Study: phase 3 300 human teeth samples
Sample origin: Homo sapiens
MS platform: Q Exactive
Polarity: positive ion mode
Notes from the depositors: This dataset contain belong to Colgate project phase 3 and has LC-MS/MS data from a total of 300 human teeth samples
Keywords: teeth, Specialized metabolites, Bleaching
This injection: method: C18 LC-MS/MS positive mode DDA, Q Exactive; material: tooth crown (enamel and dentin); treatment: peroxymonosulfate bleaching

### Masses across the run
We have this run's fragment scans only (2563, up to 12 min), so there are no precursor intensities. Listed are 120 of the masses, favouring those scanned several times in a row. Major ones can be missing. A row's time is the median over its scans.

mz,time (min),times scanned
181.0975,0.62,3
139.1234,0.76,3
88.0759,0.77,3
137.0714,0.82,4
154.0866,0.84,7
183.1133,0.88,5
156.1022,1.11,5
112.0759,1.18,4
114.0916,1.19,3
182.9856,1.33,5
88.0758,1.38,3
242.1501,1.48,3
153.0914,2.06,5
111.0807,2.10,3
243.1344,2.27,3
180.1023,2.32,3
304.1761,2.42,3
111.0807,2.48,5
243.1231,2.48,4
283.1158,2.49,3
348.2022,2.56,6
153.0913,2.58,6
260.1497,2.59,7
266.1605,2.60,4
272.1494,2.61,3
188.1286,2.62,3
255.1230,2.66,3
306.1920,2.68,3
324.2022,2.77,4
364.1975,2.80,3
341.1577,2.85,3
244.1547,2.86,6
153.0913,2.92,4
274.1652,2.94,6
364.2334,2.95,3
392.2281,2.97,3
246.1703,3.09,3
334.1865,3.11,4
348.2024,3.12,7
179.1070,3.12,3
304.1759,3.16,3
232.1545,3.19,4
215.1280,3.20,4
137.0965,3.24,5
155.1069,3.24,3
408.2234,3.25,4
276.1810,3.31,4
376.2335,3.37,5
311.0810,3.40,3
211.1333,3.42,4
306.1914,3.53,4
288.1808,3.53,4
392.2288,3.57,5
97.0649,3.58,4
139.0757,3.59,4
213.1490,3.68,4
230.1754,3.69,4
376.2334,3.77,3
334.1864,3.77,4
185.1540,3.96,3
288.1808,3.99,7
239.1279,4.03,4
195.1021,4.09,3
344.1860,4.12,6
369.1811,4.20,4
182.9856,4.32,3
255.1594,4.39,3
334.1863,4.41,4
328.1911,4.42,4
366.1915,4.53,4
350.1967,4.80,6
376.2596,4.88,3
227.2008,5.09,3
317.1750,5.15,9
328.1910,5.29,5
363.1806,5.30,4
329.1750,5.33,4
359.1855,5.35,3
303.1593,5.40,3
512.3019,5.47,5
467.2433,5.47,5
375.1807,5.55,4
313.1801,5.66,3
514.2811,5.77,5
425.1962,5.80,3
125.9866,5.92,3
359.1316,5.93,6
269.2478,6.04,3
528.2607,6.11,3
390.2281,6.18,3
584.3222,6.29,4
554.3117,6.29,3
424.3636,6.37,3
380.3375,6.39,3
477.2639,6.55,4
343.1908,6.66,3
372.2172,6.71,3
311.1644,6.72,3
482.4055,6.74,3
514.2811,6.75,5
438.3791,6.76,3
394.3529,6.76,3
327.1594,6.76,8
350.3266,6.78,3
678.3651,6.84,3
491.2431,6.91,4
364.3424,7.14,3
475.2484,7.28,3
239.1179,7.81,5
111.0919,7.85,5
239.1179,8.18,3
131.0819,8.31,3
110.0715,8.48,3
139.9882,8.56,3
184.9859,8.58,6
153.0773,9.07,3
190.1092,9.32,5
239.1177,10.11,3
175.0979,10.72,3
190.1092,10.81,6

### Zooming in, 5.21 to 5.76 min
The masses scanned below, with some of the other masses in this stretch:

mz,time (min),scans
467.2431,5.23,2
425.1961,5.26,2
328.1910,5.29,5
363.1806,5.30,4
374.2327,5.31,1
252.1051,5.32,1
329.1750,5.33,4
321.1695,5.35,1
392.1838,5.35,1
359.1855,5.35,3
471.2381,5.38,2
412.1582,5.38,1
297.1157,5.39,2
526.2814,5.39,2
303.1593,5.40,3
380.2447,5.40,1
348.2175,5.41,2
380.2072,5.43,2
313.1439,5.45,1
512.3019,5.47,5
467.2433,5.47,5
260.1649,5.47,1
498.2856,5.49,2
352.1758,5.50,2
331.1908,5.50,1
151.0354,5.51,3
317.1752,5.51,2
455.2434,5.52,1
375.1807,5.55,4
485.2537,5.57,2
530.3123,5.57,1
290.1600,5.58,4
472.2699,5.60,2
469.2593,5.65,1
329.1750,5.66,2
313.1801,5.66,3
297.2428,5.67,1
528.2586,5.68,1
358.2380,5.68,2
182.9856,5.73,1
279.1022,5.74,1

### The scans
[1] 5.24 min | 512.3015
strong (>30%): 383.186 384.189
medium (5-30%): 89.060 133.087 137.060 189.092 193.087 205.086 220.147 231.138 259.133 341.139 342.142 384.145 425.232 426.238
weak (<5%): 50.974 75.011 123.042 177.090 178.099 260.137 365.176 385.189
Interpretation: Likely formula C30H38O6 ([M+NH4]+, ion C30H42NO6+).
Assigned peaks: 137.060 C8H9O2+ | 189.092 C12H13O2+ | 193.087 C11H13O3+ | 205.086 C12H13O3+ | 231.138 C15H19O2+ | 259.133 C16H19O3+ | 341.139 C20H21O5+ loss of C10H21NO | 383.186 C23H27O5+ loss of C7H15NO | 384.145 C21H22NO6+ loss of C9H20 | 425.232 C26H33O5+ loss of C4H9NO

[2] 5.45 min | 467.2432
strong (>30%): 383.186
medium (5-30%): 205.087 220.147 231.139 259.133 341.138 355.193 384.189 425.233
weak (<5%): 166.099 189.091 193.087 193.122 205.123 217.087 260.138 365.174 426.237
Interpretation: Tentative composition C28H35O6+.
Assigned peaks: 205.087 C12H13O3+ | 231.139 C15H19O2+ | 259.133 C16H19O3+ | 341.138 C20H21O5+ loss of C8H14O | 355.193 C22H27O4+ loss of C6H8O2 | 383.186 C23H27O5+ loss of C5H8O | 425.233 C26H33O5+ loss of C2H2O

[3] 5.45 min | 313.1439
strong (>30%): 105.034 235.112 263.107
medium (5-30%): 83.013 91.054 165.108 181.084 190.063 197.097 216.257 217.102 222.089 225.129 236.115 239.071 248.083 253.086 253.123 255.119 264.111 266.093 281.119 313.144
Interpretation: Ion formula C19H21O4+; adduct and structure open.
Assigned peaks: 83.013 C4H3O2+ | 91.054 C7H7+ | 105.034 C7H5O+ | 197.097 C14H13O+ loss of C5H8O3 | 217.102 C17H13+ | 225.129 C16H17O+ loss of C3H4O3 | 235.112 C17H15O+ loss of C2H6O3 | 239.071 C15H11O3+ loss of C4H10O | 248.083 C17H12O2+• | 253.086 C16H13O3+ loss of C3H8O | 253.123 C17H17O2+ loss of C2H4O2 | 263.107 C18H15O2+ | 313.144 C19H21O4+ (precursor)

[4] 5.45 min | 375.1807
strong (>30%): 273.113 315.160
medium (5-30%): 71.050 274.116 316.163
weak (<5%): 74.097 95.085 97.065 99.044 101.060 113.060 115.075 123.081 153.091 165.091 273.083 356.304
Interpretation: Likely formula C21H26O6 ([M+H]+, ion C21H27O6+).
Assigned peaks: 71.050 C4H7O+ | 165.091 C10H13O2+ | 273.113 C16H17O4+ loss of C5H10O2 | 315.160 C19H23O4+ loss of C2H4O2

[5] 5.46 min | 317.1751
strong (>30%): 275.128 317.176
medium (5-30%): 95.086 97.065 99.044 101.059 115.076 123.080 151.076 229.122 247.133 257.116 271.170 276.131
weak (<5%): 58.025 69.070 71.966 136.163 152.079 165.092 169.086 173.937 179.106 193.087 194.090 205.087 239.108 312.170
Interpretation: Likely formula C19H24O4 ([M+H]+, ion C19H25O4+).
Assigned peaks: 69.070 C5H9+ | 95.086 C7H11+ | 97.065 C6H9O+ | 99.044 C5H7O2+ | 101.059 C5H9O2+ | 115.076 C6H11O2+ | 151.076 C9H11O2+ loss of C10H14O2 | 165.092 C10H13O2+ loss of C9H12O2 | 169.086 C9H13O3+ loss of C10H12O | 179.106 C11H15O2+ loss of C8H10O2 | 193.087 C11H13O3+ loss of C8H12O | 205.087 C12H13O3+ loss of C7H12O | 239.108 C16H15O2+ | 247.133 C15H19O3+ loss of C4H6O | 271.170 C18H23O2+ loss of CH2O2 | 275.128 C16H19O4+ loss of C3H6 | 317.176 C19H25O4+ (precursor)

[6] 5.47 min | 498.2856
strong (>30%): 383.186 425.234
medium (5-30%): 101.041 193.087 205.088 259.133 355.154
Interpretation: Tentative composition C29H40NO6+.
Assigned peaks: 193.087 C11H13O3+ | 259.133 C16H19O3+ | 355.154 C21H23O5+ loss of C8H17NO | 383.186 C23H27O5+ loss of C6H13NO | 425.234 C26H33O5+ loss of C3H7NO

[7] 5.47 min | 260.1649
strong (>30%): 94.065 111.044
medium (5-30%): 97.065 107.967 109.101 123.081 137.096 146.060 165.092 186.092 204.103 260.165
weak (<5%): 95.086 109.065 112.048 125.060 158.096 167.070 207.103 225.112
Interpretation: Ion formula C16H22NO2+; adduct and structure open.
Assigned peaks: 94.065 C6H8N+ loss of C10H14O2 | 95.086 C7H11+ loss of C9H11NO2 | 97.065 C6H9O+ loss of C10H13NO | 109.101 C8H13+ loss of C8H9NO2 | 111.044 C6H7O2+ loss of C10H15N | 137.096 C9H13O+ loss of C7H9NO | 146.060 C9H8NO+ loss of C7H14O | 158.096 C11H12N+ loss of C5H10O2 | 165.092 C10H13O2+ loss of C6H9N | 186.092 C12H12NO+ loss of C4H10O | 204.103 C12H14NO2+ loss of C4H8 | 260.165 C16H22NO2+ (precursor)

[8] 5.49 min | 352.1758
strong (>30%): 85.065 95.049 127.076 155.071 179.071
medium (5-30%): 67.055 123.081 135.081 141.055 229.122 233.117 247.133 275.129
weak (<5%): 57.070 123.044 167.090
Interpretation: Ion formula C18H26NO6+; adduct and structure open.
Assigned peaks: 67.055 C5H7+ | 85.065 C5H9O+ | 95.049 C6H7O+ | 127.076 C7H11O2+ | 135.081 C9H11O+ | 141.055 C7H9O3+ | 155.071 C8H11O3+ loss of C10H15NO3 | 179.071 C10H11O3+ loss of C8H15NO3 | 229.122 C15H17O2+ loss of C3H9NO4 | 233.117 C14H17O3+ loss of C4H9NO3 | 247.133 C15H19O3+ loss of C3H7NO3 | 275.129 C16H19O4+ loss of C2H7NO2

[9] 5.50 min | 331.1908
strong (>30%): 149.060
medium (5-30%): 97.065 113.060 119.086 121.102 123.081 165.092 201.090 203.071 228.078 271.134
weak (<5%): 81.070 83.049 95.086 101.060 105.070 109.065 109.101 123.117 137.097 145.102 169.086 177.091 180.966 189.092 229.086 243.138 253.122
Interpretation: Ion formula C20H27O4+; adduct and structure open.
Assigned peaks: 97.065 C6H9O+ | 101.060 C5H9O2+ | 113.060 C6H9O2+ | 119.086 C9H11+ | 121.102 C9H13+ | 137.097 C9H13O+ loss of C11H14O3 | 149.060 C9H9O2+ loss of C11H18O2 | 165.092 C10H13O2+ loss of C10H14O2 | 169.086 C9H13O3+ loss of C11H14O | 177.091 C11H13O2+ loss of C9H14O2 | 203.071 C12H11O3+ loss of C8H16O | 229.086 C14H13O3+ loss of C6H14O | 243.138 C16H19O2+ loss of C4H8O2 | 253.122 C17H17O2+ | 271.134 C17H19O3+ loss of C3H8O

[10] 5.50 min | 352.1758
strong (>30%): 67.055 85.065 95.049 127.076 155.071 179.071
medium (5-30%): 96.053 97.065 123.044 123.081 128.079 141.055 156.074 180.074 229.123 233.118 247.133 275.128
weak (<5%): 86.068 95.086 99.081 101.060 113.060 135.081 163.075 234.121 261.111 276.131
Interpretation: Likely formula C18H22O6 ([M+NH4]+, ion C18H26NO6+).
Assigned peaks: 67.055 C5H7+ | 85.065 C5H9O+ | 95.049 C6H7O+ | 97.065 C6H9O+ | 123.044 C7H7O2+ | 127.076 C7H11O2+ | 141.055 C7H9O3+ | 155.071 C8H11O3+ loss of C10H15NO3 | 179.071 C10H11O3+ loss of C8H15NO3 | 229.123 C15H17O2+ loss of C3H9NO4 | 233.118 C14H17O3+ loss of C4H9NO3 | 247.133 C15H19O3+ loss of C3H7NO3 | 275.128 C16H19O4+ loss of C2H7NO2

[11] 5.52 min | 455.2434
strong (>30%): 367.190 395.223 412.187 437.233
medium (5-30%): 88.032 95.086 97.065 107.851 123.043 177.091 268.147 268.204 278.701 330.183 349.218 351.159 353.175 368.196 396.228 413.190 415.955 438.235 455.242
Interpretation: Ion formula C27H35O6+; adduct and structure open.
Assigned peaks: 95.086 C7H11+ | 97.065 C6H9O+ | 177.091 C11H13O2+ | 268.147 C18H20O2+• | 349.218 C24H29O2+ loss of C3H6O4 | 351.159 C22H23O4+ loss of C5H12O2 | 353.175 C22H25O4+ loss of C5H10O2 | 367.190 C23H27O4+ loss of C4H8O2 | 395.223 C25H31O4+ loss of C2H4O2 | 412.187 C24H28O6+• | 437.233 C27H33O5+ loss of H2O | 455.242 C27H35O6+ (precursor)

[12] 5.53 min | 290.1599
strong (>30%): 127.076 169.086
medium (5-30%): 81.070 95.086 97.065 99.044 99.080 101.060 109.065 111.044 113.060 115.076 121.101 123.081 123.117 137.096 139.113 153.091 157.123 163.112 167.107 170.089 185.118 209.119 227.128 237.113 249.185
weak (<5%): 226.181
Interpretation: Likely formula C13H20O6 ([M+NH4]+, ion C13H24NO6+).
Assigned peaks: 81.070 C6H9+ | 95.086 C7H11+ loss of C6H13NO6 | 97.065 C6H9O+ loss of C7H15NO5 | 99.044 C5H7O2+ loss of C8H17NO4 | 99.080 C6H11O+ loss of C7H13NO5 | 101.060 C5H9O2+ loss of C8H15NO4 | 109.065 C7H9O+ loss of C6H15NO5 | 111.044 C6H7O2+ loss of C7H17NO4 | 113.060 C6H9O2+ loss of C7H15NO4 | 115.076 C6H11O2+ loss of C7H13NO4 | 121.101 C9H13+ loss of C4H11NO6 | 123.117 C9H15+ loss of C4H9NO6 | 127.076 C7H11O2+ loss of C6H13NO4 | 137.096 C9H13O+ loss of C4H11NO5 | 139.113 C9H15O+ loss of C4H9NO5 | 153.091 C9H13O2+ loss of C4H11NO4 | 157.123 C9H17O2+ loss of C4H7NO4 | 163.112 C11H15O+ | 167.107 C10H15O2+ loss of C3H9NO4 | 169.086 C9H13O3+ loss of C4H11NO3 | 185.118 C10H17O3+ loss of C3H7NO3 | 227.128 C12H19O4+ loss of CH5NO2 | 237.113 C13H17O4+ loss of 2 H2O + NH3

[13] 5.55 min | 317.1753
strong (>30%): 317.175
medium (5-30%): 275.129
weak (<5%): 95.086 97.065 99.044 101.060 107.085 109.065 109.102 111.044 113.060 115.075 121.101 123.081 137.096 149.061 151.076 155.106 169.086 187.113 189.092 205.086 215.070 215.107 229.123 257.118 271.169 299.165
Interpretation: Ion formula C19H25O4+; adduct and structure open.
Assigned peaks: 95.086 C7H11+ | 97.065 C6H9O+ | 99.044 C5H7O2+ | 101.060 C5H9O2+ | 107.085 C8H11+ | 109.065 C7H9O+ | 109.102 C8H13+ | 111.044 C6H7O2+ | 113.060 C6H9O2+ | 115.075 C6H11O2+ | 121.101 C9H13+ loss of C10H12O4 | 137.096 C9H13O+ loss of C10H12O3 | 149.061 C9H9O2+ loss of C10H16O2 | 151.076 C9H11O2+ loss of C10H14O2 | 169.086 C9H13O3+ loss of C10H12O | 187.113 C13H15O+ loss of C6H10O3 | 189.092 C12H13O2+ loss of C7H12O2 | 205.086 C12H13O3+ loss of C7H12O | 215.070 C13H11O3+ loss of C6H14O | 215.107 C14H15O2+ loss of C5H10O2 | 229.123 C15H17O2+ loss of C4H8O2 | 257.118 C16H17O3+ loss of C3H8O | 271.169 C18H23O2+ loss of CH2O2 | 275.129 C16H19O4+ loss of C3H6 | 299.165 C19H23O3+ loss of H2O | 317.175 C19H25O4+ (precursor)

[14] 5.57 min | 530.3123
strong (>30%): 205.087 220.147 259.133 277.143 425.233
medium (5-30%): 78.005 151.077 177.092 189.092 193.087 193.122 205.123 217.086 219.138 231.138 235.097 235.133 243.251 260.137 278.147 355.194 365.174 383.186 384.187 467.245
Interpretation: Likely formula C30H40O7 ([M+NH4]+, ion C30H44NO7+).
Assigned peaks: 177.092 C11H13O2+ | 189.092 C12H13O2+ | 193.087 C11H13O3+ | 193.122 C12H17O2+ | 205.087 C12H13O3+ | 205.123 C13H17O2+ | 217.086 C13H13O3+ | 219.138 C14H19O2+ | 220.147 C14H20O2+• | 231.138 C15H19O2+ | 235.097 C13H15O4+ | 235.133 C14H19O3+ | 259.133 C16H19O3+ | 277.143 C16H21O4+ | 383.186 C23H27O5+ loss of C7H17NO2 | 425.233 C26H33O5+ loss of C4H11NO2 | 467.245 C28H35O6+

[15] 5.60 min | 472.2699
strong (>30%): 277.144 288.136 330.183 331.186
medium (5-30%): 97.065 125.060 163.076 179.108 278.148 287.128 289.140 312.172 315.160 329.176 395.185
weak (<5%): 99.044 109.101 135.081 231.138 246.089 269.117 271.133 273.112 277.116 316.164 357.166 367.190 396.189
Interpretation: Tentative composition C27H38NO6+.
Assigned peaks: 97.065 C6H9O+ | 125.060 C7H9O2+ | 163.076 C10H11O2+ | 179.108 C11H15O2+ | 273.112 C16H17O4+ loss of C11H21NO2 | 277.144 C16H21O4+ loss of C11H17NO2 | 287.128 C17H19O4+ loss of C10H19NO2 | 288.136 C17H20O4+• | 315.160 C19H23O4+ loss of C8H15NO2 | 329.176 C20H25O4+ loss of C7H13NO2 | 330.183 C20H26O4+•

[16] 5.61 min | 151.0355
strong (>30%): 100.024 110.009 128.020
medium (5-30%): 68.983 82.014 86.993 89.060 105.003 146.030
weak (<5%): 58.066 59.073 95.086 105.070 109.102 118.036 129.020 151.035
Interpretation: Likely magnesium adduct ion: MgC5H7N2O2+.

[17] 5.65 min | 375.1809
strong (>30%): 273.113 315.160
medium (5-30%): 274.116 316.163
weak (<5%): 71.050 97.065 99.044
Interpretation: Likely formula C21H26O6 ([M+H]+, ion C21H27O6+).
Assigned peaks: 273.113 C16H17O4+ loss of C5H10O2 | 315.160 C19H23O4+ loss of C2H4O2

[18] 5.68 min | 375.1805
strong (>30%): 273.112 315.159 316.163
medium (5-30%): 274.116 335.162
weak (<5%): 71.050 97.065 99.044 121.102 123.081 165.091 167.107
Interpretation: Likely formula C21H26O6 ([M+H]+, ion C21H27O6+).
Assigned peaks: 71.050 C4H7O+ | 167.107 C10H15O2+ | 273.112 C16H17O4+ loss of C5H10O2 | 315.159 C19H23O4+ loss of C2H4O2

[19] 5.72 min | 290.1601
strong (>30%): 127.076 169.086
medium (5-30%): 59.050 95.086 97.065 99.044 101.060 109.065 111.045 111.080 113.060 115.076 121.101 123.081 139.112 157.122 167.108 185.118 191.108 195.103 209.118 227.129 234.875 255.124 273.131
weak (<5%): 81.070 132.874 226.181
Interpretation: Ion formula C13H24NO6+; adduct and structure open.
Assigned peaks: 59.050 C3H7O+ | 81.070 C6H9+ | 95.086 C7H11+ loss of C6H13NO6 | 97.065 C6H9O+ loss of C7H15NO5 | 99.044 C5H7O2+ loss of C8H17NO4 | 101.060 C5H9O2+ loss of C8H15NO4 | 109.065 C7H9O+ loss of C6H15NO5 | 111.045 C6H7O2+ loss of C7H17NO4 | 111.080 C7H11O+ loss of C6H13NO5 | 113.060 C6H9O2+ loss of C7H15NO4 | 115.076 C6H11O2+ loss of C7H13NO4 | 121.101 C9H13+ loss of C4H11NO6 | 127.076 C7H11O2+ loss of C6H13NO4 | 139.112 C9H15O+ loss of C4H9NO5 | 157.122 C9H17O2+ loss of C4H7NO4 | 167.108 C10H15O2+ loss of C3H9NO4 | 169.086 C9H13O3+ loss of C4H11NO3 | 185.118 C10H17O3+ loss of C3H7NO3 | 191.108 C12H15O2+ | 195.103 C11H15O3+ | 209.118 C12H17O3+ | 227.129 C12H19O4+ loss of CH5NO2 | 255.124 C13H19O5+ loss of H2O + NH3

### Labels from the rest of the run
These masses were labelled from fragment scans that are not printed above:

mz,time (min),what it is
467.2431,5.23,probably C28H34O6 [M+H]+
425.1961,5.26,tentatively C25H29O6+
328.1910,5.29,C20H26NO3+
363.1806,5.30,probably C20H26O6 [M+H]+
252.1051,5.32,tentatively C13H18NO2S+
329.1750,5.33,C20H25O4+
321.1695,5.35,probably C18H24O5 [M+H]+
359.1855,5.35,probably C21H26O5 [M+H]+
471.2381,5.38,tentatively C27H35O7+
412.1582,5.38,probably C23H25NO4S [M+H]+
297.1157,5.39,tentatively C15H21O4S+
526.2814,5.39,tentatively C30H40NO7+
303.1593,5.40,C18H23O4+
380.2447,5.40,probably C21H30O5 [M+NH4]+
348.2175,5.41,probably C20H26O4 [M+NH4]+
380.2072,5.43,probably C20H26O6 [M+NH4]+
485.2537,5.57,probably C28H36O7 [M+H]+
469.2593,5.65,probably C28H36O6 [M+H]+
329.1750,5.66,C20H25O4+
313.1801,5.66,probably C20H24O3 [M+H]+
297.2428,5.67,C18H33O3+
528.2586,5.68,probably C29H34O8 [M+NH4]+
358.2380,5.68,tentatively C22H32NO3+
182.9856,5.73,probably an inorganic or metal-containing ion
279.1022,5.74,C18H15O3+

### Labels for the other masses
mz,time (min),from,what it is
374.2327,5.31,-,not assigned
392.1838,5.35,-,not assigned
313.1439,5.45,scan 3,C19H21O4+
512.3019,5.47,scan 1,probably C30H38O6 [M+NH4]+
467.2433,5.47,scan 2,tentatively C28H35O6+
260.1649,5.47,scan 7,C16H22NO2+
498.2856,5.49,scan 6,tentatively C29H40NO6+
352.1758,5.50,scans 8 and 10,probably C18H22O6 [M+NH4]+
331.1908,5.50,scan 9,C20H27O4+
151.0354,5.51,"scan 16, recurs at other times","probably a magnesium adduct ion (perhaps background, or a peak's tail)"
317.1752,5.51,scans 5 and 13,probably C19H24O4 [M+H]+
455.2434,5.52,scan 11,C27H35O6+
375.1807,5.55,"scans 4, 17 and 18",probably C21H26O6 [M+H]+
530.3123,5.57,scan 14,probably C30H40O7 [M+NH4]+
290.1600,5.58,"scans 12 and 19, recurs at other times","probably C13H20O6 [M+NH4]+ (perhaps background, or a peak's tail)"
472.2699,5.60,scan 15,tentatively C27H38NO6+